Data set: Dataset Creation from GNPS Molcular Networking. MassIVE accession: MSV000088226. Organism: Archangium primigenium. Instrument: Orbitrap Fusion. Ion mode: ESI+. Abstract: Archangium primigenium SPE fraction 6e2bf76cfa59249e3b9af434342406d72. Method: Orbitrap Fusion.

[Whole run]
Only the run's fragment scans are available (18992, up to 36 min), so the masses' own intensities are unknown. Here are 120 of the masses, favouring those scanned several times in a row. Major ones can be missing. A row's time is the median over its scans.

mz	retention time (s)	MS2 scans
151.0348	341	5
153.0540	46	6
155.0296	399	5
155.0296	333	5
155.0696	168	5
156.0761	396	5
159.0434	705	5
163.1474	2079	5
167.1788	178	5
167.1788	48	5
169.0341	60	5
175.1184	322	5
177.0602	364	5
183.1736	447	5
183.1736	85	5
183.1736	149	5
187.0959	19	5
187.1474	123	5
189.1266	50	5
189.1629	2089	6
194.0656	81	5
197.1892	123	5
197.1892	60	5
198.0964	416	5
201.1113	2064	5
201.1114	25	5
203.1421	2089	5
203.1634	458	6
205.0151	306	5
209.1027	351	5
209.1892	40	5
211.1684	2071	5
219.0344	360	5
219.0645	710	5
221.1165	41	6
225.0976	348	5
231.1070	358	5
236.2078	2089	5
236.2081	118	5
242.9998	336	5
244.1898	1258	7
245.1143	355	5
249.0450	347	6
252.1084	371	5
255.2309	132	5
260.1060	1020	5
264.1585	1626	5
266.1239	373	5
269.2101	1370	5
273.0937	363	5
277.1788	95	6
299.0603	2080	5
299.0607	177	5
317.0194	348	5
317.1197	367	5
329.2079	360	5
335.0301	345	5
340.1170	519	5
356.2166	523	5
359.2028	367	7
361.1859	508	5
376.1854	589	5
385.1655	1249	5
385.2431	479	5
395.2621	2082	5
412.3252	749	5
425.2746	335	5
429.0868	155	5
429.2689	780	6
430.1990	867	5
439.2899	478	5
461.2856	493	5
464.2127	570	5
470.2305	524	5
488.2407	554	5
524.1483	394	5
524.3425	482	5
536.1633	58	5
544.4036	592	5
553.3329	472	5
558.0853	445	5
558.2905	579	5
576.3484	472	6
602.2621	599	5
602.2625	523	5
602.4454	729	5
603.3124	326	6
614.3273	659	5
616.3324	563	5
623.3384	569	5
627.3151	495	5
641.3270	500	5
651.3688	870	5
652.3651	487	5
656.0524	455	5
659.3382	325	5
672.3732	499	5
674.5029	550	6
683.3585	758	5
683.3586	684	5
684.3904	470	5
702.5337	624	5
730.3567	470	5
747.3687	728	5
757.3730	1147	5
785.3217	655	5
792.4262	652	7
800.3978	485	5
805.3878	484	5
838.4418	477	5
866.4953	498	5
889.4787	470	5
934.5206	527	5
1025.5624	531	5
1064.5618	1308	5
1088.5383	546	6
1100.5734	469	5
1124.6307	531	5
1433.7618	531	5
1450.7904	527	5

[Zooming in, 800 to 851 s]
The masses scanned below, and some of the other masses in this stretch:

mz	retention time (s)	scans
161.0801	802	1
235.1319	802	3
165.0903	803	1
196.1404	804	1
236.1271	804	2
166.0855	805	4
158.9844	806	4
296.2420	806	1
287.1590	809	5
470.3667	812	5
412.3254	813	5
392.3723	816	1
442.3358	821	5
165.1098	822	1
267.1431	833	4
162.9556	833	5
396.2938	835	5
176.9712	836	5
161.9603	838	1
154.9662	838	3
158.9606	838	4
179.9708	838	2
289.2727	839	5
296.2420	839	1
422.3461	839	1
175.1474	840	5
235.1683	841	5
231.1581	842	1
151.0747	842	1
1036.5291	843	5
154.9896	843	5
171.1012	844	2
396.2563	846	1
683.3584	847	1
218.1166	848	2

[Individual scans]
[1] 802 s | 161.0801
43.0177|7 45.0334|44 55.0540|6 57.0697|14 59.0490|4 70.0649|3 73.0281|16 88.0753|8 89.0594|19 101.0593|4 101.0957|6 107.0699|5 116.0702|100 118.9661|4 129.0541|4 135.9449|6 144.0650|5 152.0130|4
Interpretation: Ion C7H13O4+, likely [M+H]+ of C7H12O4; structure open.

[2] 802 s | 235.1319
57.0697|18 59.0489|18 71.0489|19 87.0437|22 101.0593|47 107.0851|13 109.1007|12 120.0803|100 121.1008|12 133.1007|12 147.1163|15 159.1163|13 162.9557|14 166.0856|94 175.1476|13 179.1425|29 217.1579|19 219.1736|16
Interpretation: Low-mass fragments fit 166.0856 C9H12NO2+, 159.1163 C12H15+, 147.1163 C11H15+, 133.1007 C10H13+, 121.1008 C9H13+, 109.1007 C8H13+, 107.0851 C8H11+, 101.0593 C5H9O2+, 87.0437 C4H7O2+, 71.0489 C4H7O+, 59.0489 C3H7O+, 57.0697 C4H9+.

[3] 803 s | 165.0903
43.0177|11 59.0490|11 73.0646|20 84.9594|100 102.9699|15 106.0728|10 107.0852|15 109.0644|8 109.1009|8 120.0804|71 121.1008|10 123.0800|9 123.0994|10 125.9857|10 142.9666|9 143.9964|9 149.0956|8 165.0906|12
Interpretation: Losses from the precursor: CO2 to 121.1008. Low-mass fragments fit 149.0956 C10H13O+, 123.0800 C8H11O+, 121.1008 C9H13+, 120.0804 C8H10N+, 109.1009 C8H13+, 109.0644 C7H9O+, 107.0852 C8H11+, 73.0646 C4H9O+, 59.0490 C3H7O+, 43.0177 C2H3O+. Possible markers: 120.0804 (phenylalanine immonium).

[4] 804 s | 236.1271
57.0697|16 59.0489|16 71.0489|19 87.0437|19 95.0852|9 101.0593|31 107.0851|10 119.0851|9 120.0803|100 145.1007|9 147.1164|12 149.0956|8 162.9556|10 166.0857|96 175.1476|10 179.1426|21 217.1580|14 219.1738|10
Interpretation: [M+H]+ of C13H17NO3, probably Phe-C4:0, CCCC(=O)NC(Cc1ccccc1)C(=O)O. Confidence 0.85. Likely class: Carboxylic acids and derivatives.
Chance of each structure for C13H17NO3 [M+H]+: Phe-C4:0, CCCC(=O)NC(Cc1ccccc1)C(=O)O: 0.85; 2-(2-methylpropanoylamino)-3-phenylpropanoic acid, CC(C)C(=O)NC(Cc1ccccc1)C(=O)O: 0.03; not listed: 0.12
Peak formulas, by exact mass: 57.0697 = C4H9+ loss of C9H9NO3; 59.0489 = C3H7O+ loss of C10H11NO2; 71.0489 = C4H7O+ from *C(=O)CCC; 87.0437 = C4H7O2+ loss of C9H11NO; 95.0852 = C7H11+ loss of C6H7NO3; 101.0593 = C5H9O2+ loss of C8H9NO; 107.0851 = C8H11+ loss of C5H7NO3; 119.0851 = C9H11+ loss of C4H7NO3; 120.0803 = C8H10N+ phenylalanine immonium; 145.1007 = C11H13+ loss of C2H5NO3; 147.1164 = C11H15+ loss of C2H3NO3; 149.0956 = C10H13O+ loss of C3H5NO2; 166.0857 = C9H12NO2+ from *NC(Cc1ccccc1)C(=O)O

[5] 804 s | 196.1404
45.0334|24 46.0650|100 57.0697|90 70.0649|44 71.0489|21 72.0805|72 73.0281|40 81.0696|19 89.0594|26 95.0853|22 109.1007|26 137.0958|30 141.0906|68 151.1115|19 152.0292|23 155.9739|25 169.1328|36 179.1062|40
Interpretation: Low-mass fragments fit 72.0805 C4H10N+, 71.0489 C4H7O+, 70.0649 C4H8N+, 57.0697 C4H9+, 46.0650 C2H8N+, 45.0334 C2H5O+. Possible markers: 70.0649 (proline immonium).

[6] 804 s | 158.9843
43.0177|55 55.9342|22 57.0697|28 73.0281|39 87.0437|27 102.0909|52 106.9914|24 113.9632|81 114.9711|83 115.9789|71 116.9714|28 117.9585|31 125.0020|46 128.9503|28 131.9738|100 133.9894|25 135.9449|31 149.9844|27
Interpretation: Probably not a sample metabolite as such: iron adduct ion, FeC3H7N2O2+. Confidence 0.97.

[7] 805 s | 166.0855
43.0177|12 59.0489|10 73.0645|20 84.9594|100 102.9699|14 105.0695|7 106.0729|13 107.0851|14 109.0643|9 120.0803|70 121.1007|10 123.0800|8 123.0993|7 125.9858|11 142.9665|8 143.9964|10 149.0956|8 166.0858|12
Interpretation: Ion formula C9H12NO2+; adduct and structure open. Possibly formed in the source.

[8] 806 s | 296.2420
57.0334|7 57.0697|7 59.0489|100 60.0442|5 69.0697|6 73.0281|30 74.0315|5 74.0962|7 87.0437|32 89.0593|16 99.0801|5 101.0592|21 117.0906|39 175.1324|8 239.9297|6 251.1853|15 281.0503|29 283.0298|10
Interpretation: Ion C14H34NO5+, likely [M+NH4]+ of C14H30O5; structure open. Confidence 0.94.
Peak formulas, by exact mass: 57.0334 = C3H5O+; 57.0697 = C4H9+; 59.0489 = C3H7O+; 69.0697 = C5H9+; 73.0281 = C3H5O2+; 87.0437 = C4H7O2+; 89.0593 = C4H9O2+; 99.0801 = C6H11O+; 101.0592 = C5H9O2+; 117.0906 = C6H13O2+; 251.1853 = C12H27O5+ loss of C2H7N

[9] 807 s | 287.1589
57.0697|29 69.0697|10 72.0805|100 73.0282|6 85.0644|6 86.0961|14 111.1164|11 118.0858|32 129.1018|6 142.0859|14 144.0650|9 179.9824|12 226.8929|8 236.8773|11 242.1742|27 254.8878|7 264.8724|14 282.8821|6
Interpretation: Ion C13H23N2O5+, likely [M+H]+ of C13H22N2O5; structure open. Confidence 0.96. Likely class: Carboxylic acids and derivatives.
Peak formulas, by exact mass: 57.0697 = C4H9+; 69.0697 = C5H9+; 72.0805 = C4H10N+; 73.0282 = C3H5O2+; 85.0644 = C5H9O+; 86.0961 = C5H12N+; 111.1164 = C8H15+ loss of C5H8N2O5; 118.0858 = C5H12NO2+ loss of C8H11NO3; 129.1018 = C6H13N2O+ loss of C7H10O4; 142.0859 = C7H12NO2+ loss of C6H11NO3; 144.0650 = C6H10NO3+ loss of C7H13NO2

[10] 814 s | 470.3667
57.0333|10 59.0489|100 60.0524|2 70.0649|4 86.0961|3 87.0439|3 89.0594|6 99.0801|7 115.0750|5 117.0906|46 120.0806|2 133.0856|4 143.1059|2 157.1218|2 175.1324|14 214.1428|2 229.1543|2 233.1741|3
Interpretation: Ion C23H52NO8+, likely [M+NH4]+ of C23H48O8; structure open. Confidence 0.96. Likely class: Organooxygen compounds.
Chance of each structure for C23H48O8 [M+NH4]+: CCOCC(C)OCC(C)OCC(C)OCC(C)OCC(C)OCC(C)OCC(C)O: 0.19; CCOC(C)COC(C)COC(C)COC(C)COC(C)COC(C)COC(C)CO: 0.18; not listed: 0.63
Peak formulas, by exact mass: 57.0333 = C3H5O+; 59.0489 = C3H7O+; 89.0594 = C4H9O2+; 99.0801 = C6H11O+; 115.0750 = C6H11O2+; 117.0906 = C6H13O2+; 133.0856 = C6H13O3+; 175.1324 = C9H19O3+

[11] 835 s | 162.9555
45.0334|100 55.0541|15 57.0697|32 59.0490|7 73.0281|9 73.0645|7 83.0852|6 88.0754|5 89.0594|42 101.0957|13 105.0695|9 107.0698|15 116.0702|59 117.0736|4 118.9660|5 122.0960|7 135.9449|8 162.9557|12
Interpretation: Unknown.

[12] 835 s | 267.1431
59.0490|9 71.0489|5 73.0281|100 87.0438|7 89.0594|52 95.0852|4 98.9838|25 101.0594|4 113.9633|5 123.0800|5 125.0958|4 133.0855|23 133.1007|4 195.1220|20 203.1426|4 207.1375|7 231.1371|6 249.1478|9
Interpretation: Ion C11H23O7+, likely [M+H]+ of C11H22O7; structure open. Confidence 0.80.
Peak formulas, by exact mass: 59.0490 = C3H7O+; 71.0489 = C4H7O+ loss of C7H16O6; 73.0281 = C3H5O2+ loss of C8H18O5; 87.0438 = C4H7O2+ loss of C7H16O5; 89.0594 = C4H9O2+ loss of C7H14O5; 95.0852 = C7H11+; 101.0594 = C5H9O2+ loss of C6H14O5; 123.0800 = C8H11O+; 125.0958 = C8H13O+; 133.0855 = C6H13O3+ loss of C5H10O4; 133.1007 = C10H13+; 195.1220 = C8H19O5+ loss of C3H4O2

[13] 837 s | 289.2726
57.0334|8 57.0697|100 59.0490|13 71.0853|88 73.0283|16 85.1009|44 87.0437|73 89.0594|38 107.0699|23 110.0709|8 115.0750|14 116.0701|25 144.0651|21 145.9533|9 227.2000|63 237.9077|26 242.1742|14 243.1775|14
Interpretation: Ion C17H37O3+, likely [M+H]+ of C17H36O3; structure open. Confidence 0.93.
Peak formulas, by exact mass: 57.0334 = C3H5O+; 57.0697 = C4H9+; 59.0490 = C3H7O+; 71.0853 = C5H11+; 73.0283 = C3H5O2+; 85.1009 = C6H13+; 87.0437 = C4H7O2+; 107.0699 = C4H11O3+ loss of C13H26; 115.0750 = C6H11O2+; 227.2000 = C14H27O2+

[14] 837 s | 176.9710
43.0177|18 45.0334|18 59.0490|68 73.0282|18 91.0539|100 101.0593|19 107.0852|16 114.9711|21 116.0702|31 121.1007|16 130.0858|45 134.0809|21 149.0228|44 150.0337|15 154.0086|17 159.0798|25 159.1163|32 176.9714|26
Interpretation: No annotation.

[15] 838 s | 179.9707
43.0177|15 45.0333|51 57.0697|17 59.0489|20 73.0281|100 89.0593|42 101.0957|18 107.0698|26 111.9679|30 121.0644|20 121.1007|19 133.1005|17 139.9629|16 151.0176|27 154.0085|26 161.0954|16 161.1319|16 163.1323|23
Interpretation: Low-mass fragments fit 43.0177 C2H3O+.

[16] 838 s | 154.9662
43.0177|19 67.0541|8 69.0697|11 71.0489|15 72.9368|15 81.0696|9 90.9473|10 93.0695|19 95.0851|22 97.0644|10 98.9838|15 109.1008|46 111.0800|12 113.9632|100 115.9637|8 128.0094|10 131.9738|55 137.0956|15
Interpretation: Probably not a sample metabolite as such: iron adduct ion, FeC4H5NO2+. Confidence 0.97.

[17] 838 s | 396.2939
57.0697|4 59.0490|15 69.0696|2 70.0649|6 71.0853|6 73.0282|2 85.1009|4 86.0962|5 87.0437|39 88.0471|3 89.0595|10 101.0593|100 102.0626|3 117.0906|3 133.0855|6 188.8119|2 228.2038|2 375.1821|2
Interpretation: Ion C19H42NO7+, likely [M+NH4]+ of C19H38O7; structure open. Confidence 0.85.
Peak formulas, by exact mass: 59.0490 = C3H7O+; 71.0853 = C5H11+; 85.1009 = C6H13+; 87.0437 = C4H7O2+; 89.0595 = C4H9O2+; 101.0593 = C5H9O2+; 133.0855 = C6H13O3+

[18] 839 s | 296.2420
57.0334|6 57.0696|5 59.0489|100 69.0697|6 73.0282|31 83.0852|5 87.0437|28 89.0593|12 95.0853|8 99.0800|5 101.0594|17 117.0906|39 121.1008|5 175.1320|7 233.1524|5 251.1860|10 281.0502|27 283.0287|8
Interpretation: Ion C14H34NO5+, likely [M+NH4]+ of C14H30O5; structure open. Confidence 0.95.
Peak formulas, by exact mass: 57.0334 = C3H5O+; 57.0696 = C4H9+; 59.0489 = C3H7O+; 69.0697 = C5H9+; 73.0282 = C3H5O2+; 83.0852 = C6H11+; 87.0437 = C4H7O2+; 89.0593 = C4H9O2+; 95.0853 = C7H11+; 99.0800 = C6H11O+; 101.0594 = C5H9O2+; 117.0906 = C6H13O2+; 121.1008 = C9H13+

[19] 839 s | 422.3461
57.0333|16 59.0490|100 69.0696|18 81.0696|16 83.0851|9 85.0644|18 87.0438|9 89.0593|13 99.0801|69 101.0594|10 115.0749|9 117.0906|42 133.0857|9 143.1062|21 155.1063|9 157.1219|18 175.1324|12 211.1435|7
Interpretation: Ion C22H48NO6+, likely [M+NH4]+ of C22H44O6; structure open. Confidence 0.87.
Peak formulas, by exact mass: 57.0333 = C3H5O+; 59.0490 = C3H7O+; 69.0696 = C5H9+; 81.0696 = C6H9+; 83.0851 = C6H11+; 85.0644 = C5H9O+; 87.0438 = C4H7O2+; 99.0801 = C6H11O+; 101.0594 = C5H9O2+; 115.0749 = C6H11O2+; 117.0906 = C6H13O2+; 143.1062 = C8H15O2+; 155.1063 = C9H15O2+; 157.1219 = C9H17O2+; 175.1324 = C9H19O3+

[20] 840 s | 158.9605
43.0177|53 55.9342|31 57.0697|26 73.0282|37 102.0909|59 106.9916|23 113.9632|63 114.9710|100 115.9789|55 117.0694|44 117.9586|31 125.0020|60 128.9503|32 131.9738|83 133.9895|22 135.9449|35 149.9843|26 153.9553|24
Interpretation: Probably not a sample metabolite as such: iron adduct ion, FeC3H5NO3+. Confidence 0.96.

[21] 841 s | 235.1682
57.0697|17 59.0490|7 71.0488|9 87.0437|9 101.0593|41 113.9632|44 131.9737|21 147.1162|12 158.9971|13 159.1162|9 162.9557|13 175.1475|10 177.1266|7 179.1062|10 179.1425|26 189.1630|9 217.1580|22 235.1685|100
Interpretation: Ion C15H23O2+, likely [M+H]+ of C15H22O2; structure open. Confidence 0.77.
Peak formulas, by exact mass: 57.0697 = C4H9+ loss of C11H14O2; 59.0490 = C3H7O+ loss of C12H16O; 71.0488 = C4H7O+ loss of C11H16O; 87.0437 = C4H7O2+ loss of C11H16; 101.0593 = C5H9O2+ loss of C10H14; 147.1162 = C11H15+ loss of C4H8O2; 159.1162 = C12H15+ loss of C3H8O2; 175.1475 = C13H19+ loss of C2H4O2; 177.1266 = C12H17O+ loss of C3H6O; 179.1062 = C11H15O2+ loss of C4H8; 179.1425 = C12H19O+ loss of C3H4O; 189.1630 = C14H21+ loss of CH2O2; 217.1580 = C15H21O+ loss of H2O; 235.1685 = C15H23O2+ precursor

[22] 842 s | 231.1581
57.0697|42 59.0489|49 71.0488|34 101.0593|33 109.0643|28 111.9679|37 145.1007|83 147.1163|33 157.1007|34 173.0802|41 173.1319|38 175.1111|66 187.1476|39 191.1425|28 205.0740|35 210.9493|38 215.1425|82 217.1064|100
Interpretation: Tentative composition C12H23O4+. Confidence 0.88.
Peak formulas, by exact mass: 57.0697 = C4H9+ loss of C8H14O4; 59.0489 = C3H7O+ loss of C9H16O3; 71.0488 = C4H7O+ loss of C8H16O3; 101.0593 = C5H9O2+ loss of C7H14O2; 109.0643 = C7H9O+; 145.1007 = C11H13+; 147.1163 = C11H15+; 173.0802 = C8H13O4+ loss of C4H10

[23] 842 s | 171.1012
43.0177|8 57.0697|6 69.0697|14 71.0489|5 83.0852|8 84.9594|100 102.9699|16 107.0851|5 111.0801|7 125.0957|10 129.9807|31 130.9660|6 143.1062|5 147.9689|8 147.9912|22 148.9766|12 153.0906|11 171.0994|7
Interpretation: Ion formula C9H15O3+; adduct and structure open. This ion alone may not settle the call. Some main peaks are unassigned, so the spectrum may be mixed.

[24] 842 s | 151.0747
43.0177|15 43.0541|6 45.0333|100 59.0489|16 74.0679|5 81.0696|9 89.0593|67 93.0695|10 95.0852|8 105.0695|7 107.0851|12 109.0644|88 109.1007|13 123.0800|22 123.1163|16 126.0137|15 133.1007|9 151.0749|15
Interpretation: Ion formula C9H11O2+; adduct and structure open. Confidence 1.00.
Peak formulas, by exact mass: 43.0177 = C2H3O+ loss of C7H8O; 43.0541 = C3H7+ loss of C6H4O2; 45.0333 = C2H5O+ loss of C7H6O; 59.0489 = C3H7O+ loss of C6H4O; 81.0696 = C6H9+ loss of C3H2O2; 93.0695 = C7H9+ loss of C2H2O2; 95.0852 = C7H11+ loss of C2O2; 105.0695 = C8H9+ loss of CH2O2; 107.0851 = C8H11+ loss of CO2; 109.0644 = C7H9O+ loss of C2H2O; 123.0800 = C8H11O+ loss of CO; 151.0749 = C9H11O2+ precursor

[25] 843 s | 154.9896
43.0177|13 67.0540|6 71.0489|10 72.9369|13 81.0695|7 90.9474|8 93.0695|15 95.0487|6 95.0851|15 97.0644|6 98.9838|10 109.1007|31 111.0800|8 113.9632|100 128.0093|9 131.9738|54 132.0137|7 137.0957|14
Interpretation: Probably not a sample metabolite as such: iron adduct ion, FeC4H7N2O+. Confidence 0.95.

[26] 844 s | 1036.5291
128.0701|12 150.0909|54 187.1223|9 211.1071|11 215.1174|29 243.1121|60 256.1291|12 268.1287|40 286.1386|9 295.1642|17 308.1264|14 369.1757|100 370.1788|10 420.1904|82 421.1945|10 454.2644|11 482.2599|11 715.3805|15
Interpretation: Low-mass fragments fit 150.0909 C9H12NO+, 128.0701 C6H10NO2+.

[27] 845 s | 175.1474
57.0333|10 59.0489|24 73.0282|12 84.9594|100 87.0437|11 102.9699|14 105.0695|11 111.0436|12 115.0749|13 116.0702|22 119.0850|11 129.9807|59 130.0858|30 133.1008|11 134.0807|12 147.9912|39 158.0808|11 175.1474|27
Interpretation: Ion formula C13H19+; adduct and structure open. Possibly formed in the source. Some main peaks are unassigned, so the spectrum may be mixed.

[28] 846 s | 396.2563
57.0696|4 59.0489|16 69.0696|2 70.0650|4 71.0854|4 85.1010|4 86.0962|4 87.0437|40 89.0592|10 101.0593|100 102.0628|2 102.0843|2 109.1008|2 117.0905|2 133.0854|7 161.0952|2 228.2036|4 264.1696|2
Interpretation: Low-mass fragments fit 133.0854 C6H13O3+, 101.0593 C5H9O2+, 89.0592 C4H9O2+, 87.0437 C4H7O2+, 59.0489 C3H7O+. Formula candidates: C22H38NO3S+ 0.10.

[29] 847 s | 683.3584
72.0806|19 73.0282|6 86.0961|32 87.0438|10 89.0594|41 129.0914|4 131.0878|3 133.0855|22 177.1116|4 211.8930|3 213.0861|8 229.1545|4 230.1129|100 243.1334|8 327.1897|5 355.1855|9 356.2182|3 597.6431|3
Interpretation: Tentative composition C31H51N6O11+. Confidence 0.84.
Peak formulas, by exact mass: 72.0806 = C4H10N+; 73.0282 = C3H5O2+; 86.0961 = C5H12N+; 87.0438 = C4H7O2+; 89.0594 = C4H9O2+; 133.0855 = C6H13O3+; 177.1116 = C8H17O4+; 213.0861 = C9H13N2O4+; 229.1545 = C11H21N2O3+; 230.1129 = C9H16N3O4+; 327.1897 = C16H27N2O5+

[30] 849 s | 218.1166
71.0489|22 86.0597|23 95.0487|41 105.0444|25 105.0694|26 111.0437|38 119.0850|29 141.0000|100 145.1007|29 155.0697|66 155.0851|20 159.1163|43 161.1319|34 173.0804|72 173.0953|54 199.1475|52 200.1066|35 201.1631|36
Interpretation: Tentative composition C13H16NO2+. Confidence 0.89.
Peak formulas, by exact mass: 71.0489 = C4H7O+ loss of C9H9NO; 86.0597 = C4H8NO+ loss of C9H8O; 95.0487 = C6H7O+ loss of C7H9NO; 105.0694 = C8H9+ loss of C5H7NO2; 111.0437 = C6H7O2+ loss of C7H9N; 119.0850 = C9H11+ loss of C4H5NO2; 145.1007 = C11H13+ loss of C2H3NO2; 155.0851 = C12H11+ loss of CH5NO2; 159.1163 = C12H15+ loss of CHNO2; 173.0953 = C12H13O+ loss of CH3NO; 200.1066 = C13H14NO+ loss of H2O

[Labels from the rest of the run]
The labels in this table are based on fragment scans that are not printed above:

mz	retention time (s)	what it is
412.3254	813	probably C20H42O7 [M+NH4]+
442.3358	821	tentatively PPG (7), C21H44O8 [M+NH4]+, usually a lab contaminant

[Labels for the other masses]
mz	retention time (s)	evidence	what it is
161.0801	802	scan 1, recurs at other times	probably C7H12O4 [M+H]+ (perhaps background, or a peak's tail)
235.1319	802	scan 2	unknown
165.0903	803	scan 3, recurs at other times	unknown (perhaps background, or a peak's tail)
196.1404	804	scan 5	unknown
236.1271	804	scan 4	likely Phe-C4:0, C13H17NO3 [M+H]+
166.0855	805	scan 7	probably C9H12NO2+
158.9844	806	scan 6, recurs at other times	probably an iron adduct ion (perhaps background, or a peak's tail)
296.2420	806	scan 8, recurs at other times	probably C14H30O5 [M+NH4]+ (perhaps background, or a peak's tail)
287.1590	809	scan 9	probably C13H22N2O5 [M+H]+
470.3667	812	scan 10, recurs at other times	probably C23H48O8 [M+NH4]+ (perhaps background, or a peak's tail)
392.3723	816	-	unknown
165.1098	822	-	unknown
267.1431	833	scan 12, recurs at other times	probably C11H22O7 [M+H]+ (perhaps background, or a peak's tail)
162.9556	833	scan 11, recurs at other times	unknown (perhaps background, or a peak's tail)
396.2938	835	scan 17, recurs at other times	probably C19H38O7 [M+NH4]+ (perhaps background, or a peak's tail)
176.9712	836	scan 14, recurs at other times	unknown (perhaps background, or a peak's tail)
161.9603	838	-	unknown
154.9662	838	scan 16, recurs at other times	probably an iron adduct ion (perhaps background, or a peak's tail)
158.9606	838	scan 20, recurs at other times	probably an iron adduct ion (perhaps background, or a peak's tail)
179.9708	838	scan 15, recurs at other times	unknown (perhaps background, or a peak's tail)
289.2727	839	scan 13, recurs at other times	probably C17H36O3 [M+H]+ (perhaps background, or a peak's tail)
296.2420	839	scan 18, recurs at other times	probably C14H30O5 [M+NH4]+ (perhaps background, or a peak's tail)
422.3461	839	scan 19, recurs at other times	probably C22H44O6 [M+NH4]+ (perhaps background, or a peak's tail)
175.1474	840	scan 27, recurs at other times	probably C13H19+ (the spectrum may be mixed) (perhaps background, or a peak's tail)
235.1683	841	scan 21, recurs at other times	probably C15H22O2 [M+H]+ (perhaps background, or a peak's tail)
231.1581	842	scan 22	tentatively C12H23O4+
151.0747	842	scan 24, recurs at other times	C9H11O2+ (perhaps background, or a peak's tail)
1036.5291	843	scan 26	unknown
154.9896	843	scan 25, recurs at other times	probably an iron adduct ion (perhaps background, or a peak's tail)
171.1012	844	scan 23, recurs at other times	probably C9H15O3+ (the spectrum may be mixed) (perhaps background, or a peak's tail)
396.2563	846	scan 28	unknown
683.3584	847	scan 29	tentatively C31H51N6O11+
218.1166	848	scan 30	tentatively C13H16NO2+